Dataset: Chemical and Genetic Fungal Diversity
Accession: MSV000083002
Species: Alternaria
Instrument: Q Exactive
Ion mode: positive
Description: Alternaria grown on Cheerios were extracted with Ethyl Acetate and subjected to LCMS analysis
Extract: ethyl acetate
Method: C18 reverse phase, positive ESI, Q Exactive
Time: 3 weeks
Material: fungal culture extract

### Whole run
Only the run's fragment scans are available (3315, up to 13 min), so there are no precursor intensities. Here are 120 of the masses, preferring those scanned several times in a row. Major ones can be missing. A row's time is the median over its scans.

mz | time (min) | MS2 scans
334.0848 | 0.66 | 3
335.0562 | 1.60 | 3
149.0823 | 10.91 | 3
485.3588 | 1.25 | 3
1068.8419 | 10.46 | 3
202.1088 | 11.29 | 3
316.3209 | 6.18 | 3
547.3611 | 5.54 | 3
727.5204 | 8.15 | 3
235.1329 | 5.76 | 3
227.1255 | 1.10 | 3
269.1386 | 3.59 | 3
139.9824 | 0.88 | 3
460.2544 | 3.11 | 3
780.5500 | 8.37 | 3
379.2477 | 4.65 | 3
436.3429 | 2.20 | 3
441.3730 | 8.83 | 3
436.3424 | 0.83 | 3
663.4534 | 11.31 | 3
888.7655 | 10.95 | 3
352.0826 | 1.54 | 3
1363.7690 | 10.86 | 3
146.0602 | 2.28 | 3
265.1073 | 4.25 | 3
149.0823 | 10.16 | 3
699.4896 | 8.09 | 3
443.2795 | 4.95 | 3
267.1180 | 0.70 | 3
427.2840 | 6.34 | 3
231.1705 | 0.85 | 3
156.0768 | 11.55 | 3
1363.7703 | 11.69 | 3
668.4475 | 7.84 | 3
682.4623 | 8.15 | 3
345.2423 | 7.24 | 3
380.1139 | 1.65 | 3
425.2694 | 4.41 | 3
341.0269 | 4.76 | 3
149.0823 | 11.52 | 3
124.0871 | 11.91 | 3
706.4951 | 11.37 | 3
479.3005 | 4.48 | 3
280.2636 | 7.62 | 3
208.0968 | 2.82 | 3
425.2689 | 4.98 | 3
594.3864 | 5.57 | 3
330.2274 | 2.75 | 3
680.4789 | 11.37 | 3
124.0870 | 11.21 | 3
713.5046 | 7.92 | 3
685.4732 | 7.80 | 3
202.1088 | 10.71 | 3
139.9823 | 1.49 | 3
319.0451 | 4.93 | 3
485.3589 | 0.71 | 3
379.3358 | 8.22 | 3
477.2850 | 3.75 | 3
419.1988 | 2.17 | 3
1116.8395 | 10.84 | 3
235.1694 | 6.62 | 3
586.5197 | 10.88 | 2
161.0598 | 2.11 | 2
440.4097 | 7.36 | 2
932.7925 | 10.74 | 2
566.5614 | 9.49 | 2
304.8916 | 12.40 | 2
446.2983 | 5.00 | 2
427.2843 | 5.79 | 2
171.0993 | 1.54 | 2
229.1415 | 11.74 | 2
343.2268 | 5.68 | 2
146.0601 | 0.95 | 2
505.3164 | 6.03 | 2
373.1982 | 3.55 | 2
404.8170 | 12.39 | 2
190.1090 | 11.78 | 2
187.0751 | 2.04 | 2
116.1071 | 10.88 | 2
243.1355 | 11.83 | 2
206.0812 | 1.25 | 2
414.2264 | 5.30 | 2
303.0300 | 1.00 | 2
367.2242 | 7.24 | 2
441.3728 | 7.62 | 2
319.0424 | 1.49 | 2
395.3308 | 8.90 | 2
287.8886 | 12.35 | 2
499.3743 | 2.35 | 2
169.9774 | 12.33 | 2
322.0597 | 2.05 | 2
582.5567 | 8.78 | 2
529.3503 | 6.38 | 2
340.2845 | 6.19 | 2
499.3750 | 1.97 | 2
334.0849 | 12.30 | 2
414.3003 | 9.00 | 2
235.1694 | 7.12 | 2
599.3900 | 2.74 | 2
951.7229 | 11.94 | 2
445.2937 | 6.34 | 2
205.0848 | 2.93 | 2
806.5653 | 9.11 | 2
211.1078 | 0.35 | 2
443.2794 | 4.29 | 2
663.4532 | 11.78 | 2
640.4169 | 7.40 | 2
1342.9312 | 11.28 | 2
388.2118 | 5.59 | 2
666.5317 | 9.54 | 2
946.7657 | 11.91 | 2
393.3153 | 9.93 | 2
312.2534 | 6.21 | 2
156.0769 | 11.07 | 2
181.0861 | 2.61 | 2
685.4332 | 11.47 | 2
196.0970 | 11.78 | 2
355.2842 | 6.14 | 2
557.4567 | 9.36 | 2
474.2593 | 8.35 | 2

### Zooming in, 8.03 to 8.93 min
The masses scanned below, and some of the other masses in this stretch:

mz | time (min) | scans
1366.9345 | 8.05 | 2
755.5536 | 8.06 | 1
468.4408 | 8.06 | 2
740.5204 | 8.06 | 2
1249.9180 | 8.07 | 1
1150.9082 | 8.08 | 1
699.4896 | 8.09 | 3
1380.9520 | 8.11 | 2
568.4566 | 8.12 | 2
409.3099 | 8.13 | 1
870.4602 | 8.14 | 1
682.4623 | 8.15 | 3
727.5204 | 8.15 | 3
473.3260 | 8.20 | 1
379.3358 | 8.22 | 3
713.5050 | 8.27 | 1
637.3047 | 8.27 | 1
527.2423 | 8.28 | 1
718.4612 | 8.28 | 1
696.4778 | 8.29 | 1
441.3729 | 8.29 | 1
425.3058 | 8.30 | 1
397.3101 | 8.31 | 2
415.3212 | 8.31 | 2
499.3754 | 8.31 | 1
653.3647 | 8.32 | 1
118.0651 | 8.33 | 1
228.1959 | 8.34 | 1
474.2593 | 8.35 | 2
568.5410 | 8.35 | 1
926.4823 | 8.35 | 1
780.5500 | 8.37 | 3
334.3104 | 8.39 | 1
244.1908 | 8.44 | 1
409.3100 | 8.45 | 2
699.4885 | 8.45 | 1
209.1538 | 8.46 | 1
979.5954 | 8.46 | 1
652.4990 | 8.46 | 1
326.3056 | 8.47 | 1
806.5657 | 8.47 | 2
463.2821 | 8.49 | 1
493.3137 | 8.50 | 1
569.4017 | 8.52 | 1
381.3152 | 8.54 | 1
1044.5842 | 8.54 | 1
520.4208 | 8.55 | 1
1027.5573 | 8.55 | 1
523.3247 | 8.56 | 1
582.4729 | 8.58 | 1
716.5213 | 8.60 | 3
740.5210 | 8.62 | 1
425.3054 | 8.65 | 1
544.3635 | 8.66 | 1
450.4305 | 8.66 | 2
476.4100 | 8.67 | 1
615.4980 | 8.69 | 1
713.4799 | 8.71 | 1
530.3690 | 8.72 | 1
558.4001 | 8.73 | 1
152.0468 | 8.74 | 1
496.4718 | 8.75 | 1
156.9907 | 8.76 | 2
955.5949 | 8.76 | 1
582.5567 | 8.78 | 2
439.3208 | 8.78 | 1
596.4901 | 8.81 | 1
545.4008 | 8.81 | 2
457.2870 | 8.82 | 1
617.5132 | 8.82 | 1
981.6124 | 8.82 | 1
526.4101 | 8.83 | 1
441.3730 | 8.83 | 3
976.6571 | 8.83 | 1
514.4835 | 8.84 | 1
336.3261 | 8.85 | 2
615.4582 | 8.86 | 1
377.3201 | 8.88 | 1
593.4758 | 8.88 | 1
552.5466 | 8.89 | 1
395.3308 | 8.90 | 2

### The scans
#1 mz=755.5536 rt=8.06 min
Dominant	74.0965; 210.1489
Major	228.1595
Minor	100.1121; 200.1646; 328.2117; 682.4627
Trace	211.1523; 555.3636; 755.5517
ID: Small ions: 100.1121 C6H14N+, 74.0965 C4H12N+. Formula candidates: C40H75N4O9+, score 0.26. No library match.

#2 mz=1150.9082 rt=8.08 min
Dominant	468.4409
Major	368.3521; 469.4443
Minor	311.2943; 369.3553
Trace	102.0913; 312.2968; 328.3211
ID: Best ion formula, uncertain: C60H128NO18+. This ion alone may not settle the call. Confidence 0.66.
Assigned peaks:
- m/z 468.4409 C29H58NO3+
- m/z 368.3521 C23H46NO2+
- m/z 328.3211 C20H42NO2+
- m/z 311.2943 C20H39O2+
- m/z 102.0913 C5H12NO+

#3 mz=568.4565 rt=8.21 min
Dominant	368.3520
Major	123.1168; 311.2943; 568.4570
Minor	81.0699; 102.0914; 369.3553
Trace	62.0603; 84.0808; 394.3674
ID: C33H62NO6+; most likely C33H61NO6 as [M+H]+. No structure assigned. Confidence 0.97. Likely class: Fatty Acyls.
Ranked candidates for C33H61NO6 [M+H]+:
- 0.22 CCCCCCCCCCCCCCCCCC(=O)OCCN1C(C)(C)CC(OC(=O)CCC(=O)O)CC1(C)C (in silico)
- 0.78 something else
Assigned peaks:
- m/z 568.4570 precursor
- m/z 394.3674 C25H48NO2+ loss of C8H14O4
- m/z 368.3520 C23H46NO2+
- m/z 311.2943 C20H39O2+
- m/z 123.1168 C9H15+
- m/z 102.0914 C5H12NO+
- m/z 84.0808 C5H10N+
- m/z 81.0699 C6H9+
- m/z 62.0603 C2H8NO+

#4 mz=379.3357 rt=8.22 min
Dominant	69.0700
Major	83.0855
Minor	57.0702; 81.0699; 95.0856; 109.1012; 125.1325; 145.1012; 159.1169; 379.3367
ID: Composition C28H43+; not identified further. Confidence 1.00. Likely class: Steroids and steroid derivatives.
Ranked candidates:
- 0.26 Ergosterol, CC(C)C(C)C=CC(C)C1CCC2C3=CC=C4CC(O)CCC4(C)C3CCC21C as [M+H-H2O]+
- 0.08 CC(C)C(C)C=CC(C)C1CCC2C3C(O)C=C4CC(O)CCC4(C)C3CCC12C as [M+H-2H2O]+
- 0.04 CC1=C(C=CC2=CCCC3(C)C2CCC3C(C)C=CC(C)C(C)C)CC(O)CC1 as [M+H-H2O]+
- 0.03 ergosta-7,22-diene-3beta,6beta-diol, CC(C)C(C)C=CC(C)C1CCC2C3=CC(O)C4CC(O)CCC4(C)C3CCC21C as [M+H-2H2O]+
- 0.59 something else
Assigned peaks:
- m/z 379.3367 precursor
- m/z 159.1169 C12H15+
- m/z 145.1012 C11H13+
- m/z 125.1325 C9H17+
- m/z 109.1012 C8H13+
- m/z 95.0856 C7H11+
- m/z 83.0855 C6H11+
- m/z 81.0699 C6H9+
- m/z 69.0700 C5H9+
- m/z 57.0702 C4H9+

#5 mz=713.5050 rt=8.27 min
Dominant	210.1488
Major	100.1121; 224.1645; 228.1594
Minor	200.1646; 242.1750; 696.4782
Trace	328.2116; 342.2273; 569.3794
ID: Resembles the [M+NH4]+ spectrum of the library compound (CCC(C)C1C(=O)OC(C(C)C)C(=O)N(C)C(C(C)C)C(=O)OC(C(C)C)C(=O)N(C)C(C(C)C)C(=O)OC(CC(C)C)C(=O)N1C, m/z 685.4746); the precursor differs by +C2H4. Ion C37H69N4O9+, neutral C37H65N3O9. The link is tentative.
Assigned peaks:
- m/z 696.4782 C37H66N3O9+ loss of NH3
- m/z 569.3794 C30H53N2O8+ loss of C7H16N2O
- m/z 328.2116 C17H30NO5+
- m/z 242.1750 C13H24NO3+
- m/z 228.1594 C12H22NO3+
- m/z 224.1645 C13H22NO2+
- m/z 210.1488 C12H20NO2+
- m/z 200.1646 C11H22NO2+
- m/z 100.1121 C6H14N+

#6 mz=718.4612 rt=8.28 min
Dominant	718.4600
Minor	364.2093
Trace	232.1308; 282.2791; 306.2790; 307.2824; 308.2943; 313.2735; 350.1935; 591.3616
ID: Appears at about the same time as scan 5, and the two masses fit one molecule, C37H65N3O9, as [M+NH4]+ there and [M+Na]+ here. So this ion is probably C37H65N3NaO9+.
Assigned peaks:
- m/z 718.4600 precursor
- m/z 591.3616 C30H52N2NaO8+ loss of C7H13NO
- m/z 313.2735 C19H37O3+
- m/z 308.2943 C20H38NO+
- m/z 306.2790 C20H36NO+
- m/z 282.2791 C18H36NO+
- m/z 232.1308 C12H19NNaO2+

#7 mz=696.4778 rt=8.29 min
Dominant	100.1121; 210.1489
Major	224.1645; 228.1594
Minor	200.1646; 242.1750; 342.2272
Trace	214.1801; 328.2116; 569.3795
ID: Appears at about the same time as scan 5, and together they fit one molecule, C37H65N3O9, as [M+NH4]+ there and [M+H]+ here. The ion is then C37H66N3O9+.
Assigned peaks:
- m/z 569.3795 C30H53N2O8+ loss of C7H13NO
- m/z 342.2272 C18H32NO5+
- m/z 328.2116 C17H30NO5+
- m/z 242.1750 C13H24NO3+
- m/z 228.1594 C12H22NO3+
- m/z 224.1645 C13H22NO2+
- m/z 214.1801 C12H24NO2+
- m/z 210.1489 C12H20NO2+
- m/z 200.1646 C11H22NO2+
- m/z 100.1121 C6H14N+

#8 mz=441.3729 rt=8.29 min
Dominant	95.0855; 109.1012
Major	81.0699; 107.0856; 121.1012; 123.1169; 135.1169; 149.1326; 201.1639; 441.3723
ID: Composition C30H49O2+; not identified further. Confidence 1.00. Likely class: Prenol lipids.
Ranked candidates for C30H48O2 [M+H]+:
- 0.08 allobetulone, CC1(C)CCC23CCC4(C)C(CCC5C6(C)CCC(=O)C(C)(C)C6CCC54C)C2C1OC3
- 0.04 Betulinaldehyde, C=C(C)C1CCC2(C=O)CCC3(C)C(CCC4C5(C)CCC(O)C(C)(C)C5CCC43C)C12
- 0.04 CC1(C)CCC23CCC4(C)C(CCC5C6(C)C(=O)CCC(C)(C)C6CCC54C)C2C1OC3
- 0.03 C=C(C=O)C1CCC2(C)CCC3(C)C(CCC4C5(C)CCC(O)C(C)(C)C5CCC43C)C12
- 0.81 something else
Assigned peaks:
- m/z 441.3723 precursor
- m/z 201.1639 C15H21+
- m/z 149.1326 C11H17+
- m/z 135.1169 C10H15+
- m/z 123.1169 C9H15+
- m/z 121.1012 C9H13+
- m/z 109.1012 C8H13+
- m/z 107.0856 C8H11+
- m/z 95.0855 C7H11+
- m/z 81.0699 C6H9+

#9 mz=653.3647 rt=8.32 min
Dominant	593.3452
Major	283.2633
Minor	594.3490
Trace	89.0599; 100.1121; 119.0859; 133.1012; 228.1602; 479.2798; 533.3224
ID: C36H54NaO9+; most likely C36H54O9 as [M+Na]+. No structure assigned. Confidence 0.97.
Assigned peaks:
- m/z 593.3452 C34H50NaO7+ loss of C2H4O2
- m/z 533.3224 C32H46NaO5+ loss of C4H8O4
- m/z 479.2798 C30H39O5+
- m/z 283.2633 C18H35O2+
- m/z 133.1012 C10H13+
- m/z 119.0859 C9H11+

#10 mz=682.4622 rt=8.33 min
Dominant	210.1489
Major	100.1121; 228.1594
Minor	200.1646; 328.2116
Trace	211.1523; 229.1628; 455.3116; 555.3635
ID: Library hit: Enniatin A; C36H63N3O9; [M+H]+; CCC(C)C1C(=O)OC(C(C)C)C(=O)N(C)C(C(C)CC)C(=O)OC(C(C)C)C(=O)N(C)C(C(C)CC)C(=O)OC(C(C)C)C(=O)N1C. Isomers are not excluded.
Assigned peaks:
- m/z 555.3635 C29H51N2O8+ loss of C7H13NO
- m/z 455.3116 C24H43N2O6+
- m/z 328.2116 C17H30NO5+
- m/z 228.1594 C12H22NO3+
- m/z 210.1489 C12H20NO2+
- m/z 200.1646 C11H22NO2+
- m/z 100.1121 C6H14N+

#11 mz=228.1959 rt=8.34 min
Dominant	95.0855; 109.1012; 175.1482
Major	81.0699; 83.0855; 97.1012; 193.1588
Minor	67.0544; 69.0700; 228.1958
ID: Composition C13H26NO2+; not identified further. Confidence 1.00.
Assigned peaks:
- m/z 228.1958 precursor
- m/z 193.1588 C13H21O+ loss of H2O + NH3
- m/z 175.1482 C13H19+ loss of 2 H2O + NH3
- m/z 109.1012 C8H13+ loss of C5H13NO2
- m/z 97.1012 C7H13+ loss of C6H13NO2
- m/z 95.0855 C7H11+ loss of C6H15NO2
- m/z 83.0855 C6H11+ loss of C7H15NO2
- m/z 81.0699 C6H9+ loss of C7H17NO2
- m/z 69.0700 C5H9+ loss of C8H17NO2
- m/z 67.0544 C5H7+ loss of C8H19NO2

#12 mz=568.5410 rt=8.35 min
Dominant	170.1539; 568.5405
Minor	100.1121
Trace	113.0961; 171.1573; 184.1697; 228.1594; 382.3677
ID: C34H70N3O3+ fits the precursor's mass; [M+H]+ of C34H69N3O3. Structure not assigned.
Assigned peaks:
- m/z 568.5405 precursor
- m/z 382.3677 C24H48NO2+ loss of C10H22N2O
- m/z 170.1539 C10H20NO+
- m/z 113.0961 C7H13O+
- m/z 100.1121 C6H14N+

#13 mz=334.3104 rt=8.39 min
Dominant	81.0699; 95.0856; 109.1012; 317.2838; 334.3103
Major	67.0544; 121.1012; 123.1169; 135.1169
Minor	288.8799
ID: Composition C22H40NO+; not identified further. Confidence 1.00.
Assigned peaks:
- m/z 334.3103 precursor
- m/z 317.2838 C22H37O+ loss of NH3
- m/z 135.1169 C10H15+ loss of C12H25NO
- m/z 123.1169 C9H15+
- m/z 121.1012 C9H13+
- m/z 109.1012 C8H13+
- m/z 95.0856 C7H11+
- m/z 81.0699 C6H9+
- m/z 67.0544 C5H7+

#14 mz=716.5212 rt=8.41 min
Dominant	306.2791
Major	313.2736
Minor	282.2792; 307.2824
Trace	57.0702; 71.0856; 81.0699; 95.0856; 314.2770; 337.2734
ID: Composition C39H75NO8P+; not identified further. Confidence 0.96.
Assigned peaks:
- m/z 337.2734 C21H37O3+
- m/z 313.2736 C19H37O3+
- m/z 306.2791 C20H36NO+
- m/z 282.2792 C18H36NO+
- m/z 95.0856 C7H11+
- m/z 57.0702 C4H9+

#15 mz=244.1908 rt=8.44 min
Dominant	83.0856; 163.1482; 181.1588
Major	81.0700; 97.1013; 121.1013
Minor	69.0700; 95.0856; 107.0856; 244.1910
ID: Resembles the [M+H]+ spectrum of Brassylic acid (O=C(O)CCCCCCCCCCCC(=O)O, m/z 245.1747); the precursor differs by +HN -O. Formula C13H25NO3, [M+H]+. Suggests O replaced by NH (such as acid to amide). The link is tentative.
Assigned peaks:
- m/z 244.1910 precursor
- m/z 181.1588 C12H21O+ loss of CH5NO2
- m/z 163.1482 C12H19+
- m/z 121.1013 C9H13+
- m/z 107.0856 C8H11+
- m/z 97.1013 C7H13+ loss of C6H13NO3
- m/z 95.0856 C7H11+ loss of C6H15NO3
- m/z 83.0856 C6H11+ loss of C7H15NO3
- m/z 81.0700 C6H9+ loss of C7H17NO3
- m/z 69.0700 C5H9+ loss of C8H17NO3

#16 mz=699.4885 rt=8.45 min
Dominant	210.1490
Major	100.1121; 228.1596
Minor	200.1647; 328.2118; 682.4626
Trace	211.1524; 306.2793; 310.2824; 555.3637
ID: [M+NH4]+ of Enniatin A (C36H63N3O9); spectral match. CCC(C)C1C(=O)OC(C(C)C)C(=O)N(C)C(C(C)CC)C(=O)OC(C(C)C)C(=O)N(C)C(C(C)CC)C(=O)OC(C(C)C)C(=O)N1C No standard was run, so an isomer is possible.
Assigned peaks:
- m/z 682.4626 C36H64N3O9+ loss of NH3
- m/z 555.3637 C29H51N2O8+ loss of C7H16N2O
- m/z 328.2118 C17H30NO5+
- m/z 228.1596 C12H22NO3+
- m/z 210.1490 C12H20NO2+
- m/z 200.1647 C11H22NO2+
- m/z 100.1121 C6H14N+

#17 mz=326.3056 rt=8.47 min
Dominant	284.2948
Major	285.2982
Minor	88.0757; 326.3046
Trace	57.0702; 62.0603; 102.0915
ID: Composition C20H40NO2+; not identified further. Confidence 0.99.
Assigned peaks:
- m/z 326.3046 precursor
- m/z 284.2948 C18H38NO+ loss of C2H2O
- m/z 88.0757 C4H10NO+
- m/z 62.0603 C2H8NO+

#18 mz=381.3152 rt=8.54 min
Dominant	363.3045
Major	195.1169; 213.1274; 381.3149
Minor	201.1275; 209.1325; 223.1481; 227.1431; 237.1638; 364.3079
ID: Composition C27H41O+; not identified further. Confidence 0.99.
Assigned peaks:
- m/z 381.3149 precursor
- m/z 363.3045 C27H39+ loss of H2O
- m/z 237.1638 C18H21+ loss of C9H20O
- m/z 227.1431 C16H19O+ loss of C11H22
- m/z 223.1481 C17H19+ loss of C10H22O
- m/z 213.1274 C15H17O+ loss of C12H24
- m/z 209.1325 C16H17+ loss of C11H24O
- m/z 201.1275 C14H17O+ loss of C13H24
- m/z 195.1169 C15H15+ loss of C12H26O

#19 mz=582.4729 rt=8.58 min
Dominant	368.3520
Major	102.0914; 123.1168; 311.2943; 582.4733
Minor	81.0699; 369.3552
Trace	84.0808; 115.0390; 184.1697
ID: Composition C34H64NO6+; not identified further. Confidence 0.93.
Assigned peaks:
- m/z 582.4733 precursor
- m/z 368.3520 C23H46NO2+
- m/z 311.2943 C20H39O2+
- m/z 184.1697 C11H22NO+
- m/z 123.1168 C9H15+
- m/z 115.0390 C5H7O3+
- m/z 102.0914 C5H12NO+
- m/z 84.0808 C5H10N+
- m/z 81.0699 C6H9+

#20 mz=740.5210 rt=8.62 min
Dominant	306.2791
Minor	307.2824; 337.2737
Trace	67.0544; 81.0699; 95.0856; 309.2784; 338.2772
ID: LNAPE 18:2/N-18:2, CCCCCC=CCC=CCCCCCCCC(=O)NCCOP(=O)(O)OCC(O)COC(=O)CCCCCCCC=CCC=CCCCCC or a close isomer (C41H74NO8P, [M+H]+). Confidence 0.96.
Ranked candidates for C41H74NO8P [M+H]+:
- 0.36 LNAPE 18:2/N-18:2, CCCCCC=CCC=CCCCCCCCC(=O)NCCOP(=O)(O)OCC(O)COC(=O)CCCCCCCC=CCC=CCCCCC
- 0.64 something else
Assigned peaks:
- m/z 337.2737 C21H37O3+
- m/z 309.2784 C20H37O2+
- m/z 306.2791 C20H36NO+
- m/z 95.0856 C7H11+
- m/z 81.0699 C6H9+

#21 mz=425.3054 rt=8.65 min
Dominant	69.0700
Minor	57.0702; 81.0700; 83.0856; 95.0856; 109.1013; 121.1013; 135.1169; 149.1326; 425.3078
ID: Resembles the [M+H]+ spectrum of Ergosterol peroxide (CC(C)C(C)C=CC(C)C1CCC2C1(C)CCC1C23C=CC2(CC(O)CCC12C)OO3, m/z 429.3363); the precursor differs by -H4. Formula C28H40O3, [M+H]+. Treat the relationship as a lead only.
Assigned peaks:
- m/z 425.3078 precursor
- m/z 149.1326 C11H17+
- m/z 135.1169 C10H15+
- m/z 121.1013 C9H13+
- m/z 109.1013 C8H13+
- m/z 95.0856 C7H11+
- m/z 83.0856 C6H11+
- m/z 81.0700 C6H9+
- m/z 69.0700 C5H9+
- m/z 57.0702 C4H9+

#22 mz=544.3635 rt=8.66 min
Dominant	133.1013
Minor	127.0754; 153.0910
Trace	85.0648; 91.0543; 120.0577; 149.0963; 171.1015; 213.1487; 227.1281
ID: Best ion formula, uncertain: C32H50NO6+. Confidence 0.75.
Assigned peaks:
- m/z 227.1281 C12H19O4+
- m/z 213.1487 C12H21O3+
- m/z 171.1015 C9H15O3+
- m/z 153.0910 C9H13O2+
- m/z 149.0963 C10H13O+
- m/z 133.1013 C10H13+
- m/z 127.0754 C7H11O2+
- m/z 91.0543 C7H7+
- m/z 85.0648 C5H9O+

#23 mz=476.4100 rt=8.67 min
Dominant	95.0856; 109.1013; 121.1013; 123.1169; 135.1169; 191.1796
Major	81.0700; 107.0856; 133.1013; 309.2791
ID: C30H54NO3+; most likely C30H50O3 as [M+NH4]+. No structure assigned. Confidence 0.97.
Assigned peaks:
- m/z 309.2791 C20H37O2+ loss of C10H17NO
- m/z 191.1796 C14H23+
- m/z 135.1169 C10H15+
- m/z 133.1013 C10H13+
- m/z 123.1169 C9H15+
- m/z 121.1013 C9H13+
- m/z 109.1013 C8H13+
- m/z 107.0856 C8H11+
- m/z 95.0856 C7H11+
- m/z 81.0700 C6H9+

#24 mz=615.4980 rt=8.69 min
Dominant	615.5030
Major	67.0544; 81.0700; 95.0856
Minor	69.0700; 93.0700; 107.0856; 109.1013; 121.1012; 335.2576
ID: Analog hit: DG 36:6 | [M+H]+ | delta +2.0157 | +H2. That gives C39H66O5 ([M+H]+). Most simply two more hydrogens (a reduced form), position undetermined. The formula is firmer than the structure.
Assigned peaks:
- m/z 615.5030 precursor
- m/z 335.2576 C21H35O3+
- m/z 121.1012 C9H13+
- m/z 109.1013 C8H13+
- m/z 107.0856 C8H11+
- m/z 95.0856 C7H11+
- m/z 93.0700 C7H9+
- m/z 81.0700 C6H9+
- m/z 69.0700 C5H9+
- m/z 67.0544 C5H7+

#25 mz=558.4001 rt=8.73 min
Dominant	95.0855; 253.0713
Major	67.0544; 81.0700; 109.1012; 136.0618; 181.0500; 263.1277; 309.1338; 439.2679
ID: C30H56NO8+; most likely C30H52O8 as [M+NH4]+. No structure assigned. Confidence 0.91.
Assigned peaks:
- m/z 263.1277 C15H19O4+
- m/z 253.0713 C12H13O6+
- m/z 181.0500 C9H9O4+
- m/z 109.1012 C8H13+
- m/z 95.0855 C7H11+
- m/z 81.0700 C6H9+
- m/z 67.0544 C5H7+

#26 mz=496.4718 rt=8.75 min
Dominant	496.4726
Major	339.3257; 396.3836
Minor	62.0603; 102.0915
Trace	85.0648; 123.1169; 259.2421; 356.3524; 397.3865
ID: C31H62NO3+; most likely C31H61NO3 as [M+H]+. No structure assigned. Confidence 0.90.
Ranked candidates for C31H61NO3 [M+H]+:
- 0.15 CCCCCCCCCCCCCCCCCCCC(=O)OCCN1C(C)(C)CC(O)CC1(C)C (in silico)
- 0.85 something else
Assigned peaks:
- m/z 496.4726 precursor
- m/z 396.3836 C25H50NO2+ loss of C6H12O
- m/z 356.3524 C22H46NO2+ loss of C9H16O
- m/z 339.3257 C22H43O2+ loss of C9H19NO
- m/z 259.2421 C19H31+
- m/z 123.1169 C9H15+
- m/z 102.0915 C5H12NO+
- m/z 85.0648 C5H9O+
- m/z 62.0603 C2H8NO+

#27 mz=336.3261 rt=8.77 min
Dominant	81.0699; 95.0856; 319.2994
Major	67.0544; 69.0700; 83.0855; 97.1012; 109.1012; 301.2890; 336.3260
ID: C22H42NO+; most likely C22H41NO as [M+H]+. No structure assigned. Confidence 0.93.
Assigned peaks:
- m/z 336.3260 precursor
- m/z 319.2994 C22H39O+ loss of NH3
- m/z 301.2890 C22H37+ loss of H2O + NH3
- m/z 109.1012 C8H13+
- m/z 97.1012 C7H13+
- m/z 95.0856 C7H11+
- m/z 83.0855 C6H11+
- m/z 81.0699 C6H9+
- m/z 69.0700 C5H9+
- m/z 67.0544 C5H7+

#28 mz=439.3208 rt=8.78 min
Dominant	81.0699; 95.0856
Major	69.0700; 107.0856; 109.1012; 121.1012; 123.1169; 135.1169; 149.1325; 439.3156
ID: Composition C29H43O3+; not identified further. Confidence 1.00.
Ranked candidates:
- 0.18 CC(C)=CCCC(C)=CCCC(C)=CCCC(C)(O)CCC12OC1(C)C(=O)C(C)=C(C)C2=O as [M+H-H2O]+
- 0.07 CC(C)=CCCC(C)=CCCC(C)=CCCC(C)(O)CCC1=C(C)C(=O)C2(C)OC2(C)C1=O as [M+H-H2O]+
- 0.07 CC(C)=CCCC(C)=CCCC(C)=CCCC1(C)CCc2c(C=O)c(O)c(C)c(C)c2O1 as [M+H]+
- 0.68 something else
Assigned peaks:
- m/z 149.1325 C11H17+
- m/z 135.1169 C10H15+
- m/z 123.1169 C9H15+
- m/z 121.1012 C9H13+
- m/z 109.1012 C8H13+
- m/z 107.0856 C8H11+
- m/z 95.0856 C7H11+
- m/z 81.0699 C6H9+
- m/z 69.0700 C5H9+

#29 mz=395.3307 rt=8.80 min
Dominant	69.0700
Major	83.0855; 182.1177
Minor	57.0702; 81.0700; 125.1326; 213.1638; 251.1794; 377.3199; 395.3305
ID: Composition C28H43O+; not identified further. Confidence 0.99.
Ranked candidates for C28H42O [M+H]+:
- 0.31 CC(C)C(C)C=CC(C)C1CC=C2C3=C(CCC21C)C1(C)CCC(O)CC1=CC3
- 0.69 something else
Assigned peaks:
- m/z 395.3305 precursor
- m/z 377.3199 C28H41+ loss of H2O
- m/z 251.1794 C19H23+ loss of C9H20O
- m/z 213.1638 C16H21+ loss of C12H22O
- m/z 125.1326 C9H17+
- m/z 83.0855 C6H11+
- m/z 81.0700 C6H9+
- m/z 69.0700 C5H9+
- m/z 57.0702 C4H9+

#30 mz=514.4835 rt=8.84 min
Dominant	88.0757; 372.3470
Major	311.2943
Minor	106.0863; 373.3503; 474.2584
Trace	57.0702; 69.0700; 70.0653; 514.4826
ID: The ion is best explained as C31H64NO4+.
Assigned peaks:
- m/z 514.4826 precursor
- m/z 372.3470 C22H46NO3+ loss of C9H18O
- m/z 311.2943 C20H39O2+
- m/z 57.0702 C4H9+

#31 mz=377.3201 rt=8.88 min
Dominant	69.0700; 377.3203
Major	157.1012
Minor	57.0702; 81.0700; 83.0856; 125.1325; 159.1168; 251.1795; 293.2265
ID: Composition C28H41+; not identified further. Confidence 1.00.
Assigned peaks:
- m/z 377.3203 precursor
- m/z 293.2265 C22H29+ loss of C6H12
- m/z 251.1795 C19H23+ loss of C9H18
- m/z 159.1168 C12H15+
- m/z 157.1012 C12H13+
- m/z 125.1325 C9H17+
- m/z 83.0856 C6H11+
- m/z 81.0700 C6H9+
- m/z 69.0700 C5H9+
- m/z 57.0702 C4H9+

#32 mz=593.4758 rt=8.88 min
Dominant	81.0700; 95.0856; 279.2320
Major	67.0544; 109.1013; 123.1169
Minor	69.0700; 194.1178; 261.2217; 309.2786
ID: Composition C36H65O6+; not identified further. Confidence 0.99.
Assigned peaks:
- m/z 309.2786 C20H37O2+
- m/z 279.2320 C18H31O2+
- m/z 261.2217 C18H29O+
- m/z 123.1169 C9H15+
- m/z 109.1013 C8H13+
- m/z 95.0856 C7H11+
- m/z 81.0700 C6H9+
- m/z 69.0700 C5H9+
- m/z 67.0544 C5H7+

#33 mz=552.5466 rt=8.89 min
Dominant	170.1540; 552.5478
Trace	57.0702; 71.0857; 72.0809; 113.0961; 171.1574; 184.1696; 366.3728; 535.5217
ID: C34H70N3O2+; most likely C34H69N3O2 as [M+H]+. No structure assigned. Confidence 0.81. Likely class: Fatty Acyls.
Ranked candidates for C34H69N3O2 [M+H]+:
- 0.12 CCCCCCCCCCCCCCCCCCCC(=O)NCCCCNCCCNC(=O)CCCCCC (in silico)
- 0.88 something else
Assigned peaks:
- m/z 552.5478 precursor
- m/z 366.3728 C24H48NO+ loss of C10H22N2O
- m/z 184.1696 C11H22NO+
- m/z 170.1540 C10H20NO+

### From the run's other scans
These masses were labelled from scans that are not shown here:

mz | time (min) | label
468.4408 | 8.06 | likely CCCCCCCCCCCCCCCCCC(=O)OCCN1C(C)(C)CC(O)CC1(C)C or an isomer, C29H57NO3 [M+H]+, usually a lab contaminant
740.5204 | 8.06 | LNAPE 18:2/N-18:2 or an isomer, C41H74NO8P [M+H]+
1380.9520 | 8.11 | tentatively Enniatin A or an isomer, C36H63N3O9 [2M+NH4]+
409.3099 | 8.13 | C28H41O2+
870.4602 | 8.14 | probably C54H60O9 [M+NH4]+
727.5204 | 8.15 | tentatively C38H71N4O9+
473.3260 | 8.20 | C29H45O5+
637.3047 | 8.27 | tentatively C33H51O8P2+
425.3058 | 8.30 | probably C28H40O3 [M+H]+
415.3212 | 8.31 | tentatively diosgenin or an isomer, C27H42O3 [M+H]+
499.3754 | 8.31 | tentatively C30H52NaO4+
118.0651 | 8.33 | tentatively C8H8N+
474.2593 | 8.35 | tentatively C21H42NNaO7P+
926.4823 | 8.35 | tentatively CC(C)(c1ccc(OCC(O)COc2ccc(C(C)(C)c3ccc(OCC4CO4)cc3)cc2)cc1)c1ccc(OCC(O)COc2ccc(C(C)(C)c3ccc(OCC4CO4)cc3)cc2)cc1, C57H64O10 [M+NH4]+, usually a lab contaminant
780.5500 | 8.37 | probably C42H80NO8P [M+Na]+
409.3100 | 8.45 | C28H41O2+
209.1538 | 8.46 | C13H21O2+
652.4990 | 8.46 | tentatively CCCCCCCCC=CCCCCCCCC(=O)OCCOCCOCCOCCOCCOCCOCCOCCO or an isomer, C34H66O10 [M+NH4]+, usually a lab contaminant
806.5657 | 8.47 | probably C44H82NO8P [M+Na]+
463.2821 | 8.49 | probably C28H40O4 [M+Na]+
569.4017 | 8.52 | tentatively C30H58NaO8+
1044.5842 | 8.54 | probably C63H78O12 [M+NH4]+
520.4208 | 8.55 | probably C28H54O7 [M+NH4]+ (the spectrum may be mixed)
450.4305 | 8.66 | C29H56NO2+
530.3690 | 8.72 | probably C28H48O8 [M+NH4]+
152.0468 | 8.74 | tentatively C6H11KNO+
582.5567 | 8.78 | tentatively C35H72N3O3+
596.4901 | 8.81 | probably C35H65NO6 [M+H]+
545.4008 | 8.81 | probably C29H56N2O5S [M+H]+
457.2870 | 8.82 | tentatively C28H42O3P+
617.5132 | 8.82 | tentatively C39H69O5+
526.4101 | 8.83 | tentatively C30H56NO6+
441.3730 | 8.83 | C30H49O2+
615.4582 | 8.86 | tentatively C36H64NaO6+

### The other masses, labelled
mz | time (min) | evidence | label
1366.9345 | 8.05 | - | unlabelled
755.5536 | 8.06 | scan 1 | unlabelled
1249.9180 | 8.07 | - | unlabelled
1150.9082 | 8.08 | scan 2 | tentatively C60H128NO18+
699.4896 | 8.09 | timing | probably [M+NH4]+ of the molecule that gives 682.4623 (putatively Enniatin A or an isomer)
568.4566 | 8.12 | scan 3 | probably C33H61NO6 [M+H]+
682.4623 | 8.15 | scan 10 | putatively Enniatin A or an isomer, C36H63N3O9 [M+H]+
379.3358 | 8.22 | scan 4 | C28H43+
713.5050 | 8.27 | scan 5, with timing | probably [M+NH4]+ of the molecule that gives 696.4778 (C37H65N3O9)
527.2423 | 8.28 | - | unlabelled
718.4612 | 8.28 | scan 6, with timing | probably [M+Na]+ of the molecule that gives 696.4778 (C37H65N3O9)
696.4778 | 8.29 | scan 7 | probably C37H65N3O9 [M+H]+
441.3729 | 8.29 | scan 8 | C30H49O2+
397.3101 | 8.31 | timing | probably [M+H-H2O]+ of the molecule that gives 415.3212 (tentatively diosgenin or an isomer)
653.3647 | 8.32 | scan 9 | probably C36H54O9 [M+Na]+
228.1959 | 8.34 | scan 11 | C13H26NO2+
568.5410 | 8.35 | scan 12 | probably C34H69N3O3 [M+H]+
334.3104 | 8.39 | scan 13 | C22H40NO+
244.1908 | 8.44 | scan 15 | probably C13H25NO3 [M+H]+
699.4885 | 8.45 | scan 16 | putatively Enniatin A or an isomer, C36H63N3O9 [M+NH4]+
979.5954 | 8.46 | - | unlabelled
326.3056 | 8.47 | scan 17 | C20H40NO2+
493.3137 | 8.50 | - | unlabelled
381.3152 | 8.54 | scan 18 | C27H41O+
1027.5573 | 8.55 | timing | probably [M+H]+ of the molecule that gives 1044.5842 (C63H78O12)
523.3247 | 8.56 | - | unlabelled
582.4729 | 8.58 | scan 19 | C34H64NO6+
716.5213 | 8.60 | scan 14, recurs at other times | C39H75NO8P+ (perhaps background, or a peak's tail)
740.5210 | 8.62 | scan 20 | LNAPE 18:2/N-18:2 or an isomer, C41H74NO8P [M+H]+
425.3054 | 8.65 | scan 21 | probably C28H40O3 [M+H]+
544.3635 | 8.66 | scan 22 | tentatively C32H50NO6+
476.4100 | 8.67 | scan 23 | probably C30H50O3 [M+NH4]+
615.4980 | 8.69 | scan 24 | probably C39H66O5 [M+H]+
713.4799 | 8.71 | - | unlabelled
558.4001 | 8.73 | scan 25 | probably C30H52O8 [M+NH4]+
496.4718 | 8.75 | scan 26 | probably C31H61NO3 [M+H]+
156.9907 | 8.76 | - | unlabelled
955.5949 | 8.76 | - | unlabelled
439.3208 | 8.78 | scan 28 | C29H43O3+
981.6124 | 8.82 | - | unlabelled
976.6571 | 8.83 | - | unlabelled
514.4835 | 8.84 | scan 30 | C31H64NO4+
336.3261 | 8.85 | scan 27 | probably C22H41NO [M+H]+
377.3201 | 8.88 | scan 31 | C28H41+
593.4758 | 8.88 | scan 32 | C36H65O6+
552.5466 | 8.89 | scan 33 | probably C34H69N3O2 [M+H]+
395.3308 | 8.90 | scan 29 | C28H43O+

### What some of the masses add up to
- At 8.15 min, 2 masses probably come from one molecule, putatively Enniatin A or an isomer (C36H63N3O9): 682.4623 [M+H]+ and 699.4896 [M+NH4]+.
- At 8.29 min, 3 masses probably come from one molecule, C37H65N3O9: 696.4778 [M+H]+, 718.4612 [M+Na]+ and 713.5050 [M+NH4]+.
- At 8.31 min, 2 masses probably come from one molecule, tentatively diosgenin or an isomer (C27H42O3): 415.3212 [M+H]+ and 397.3101 [M+H-H2O]+.
- At 8.54 min, 2 masses probably come from one molecule, C63H78O12: 1044.5842 [M+NH4]+ and 1027.5573 [M+H]+.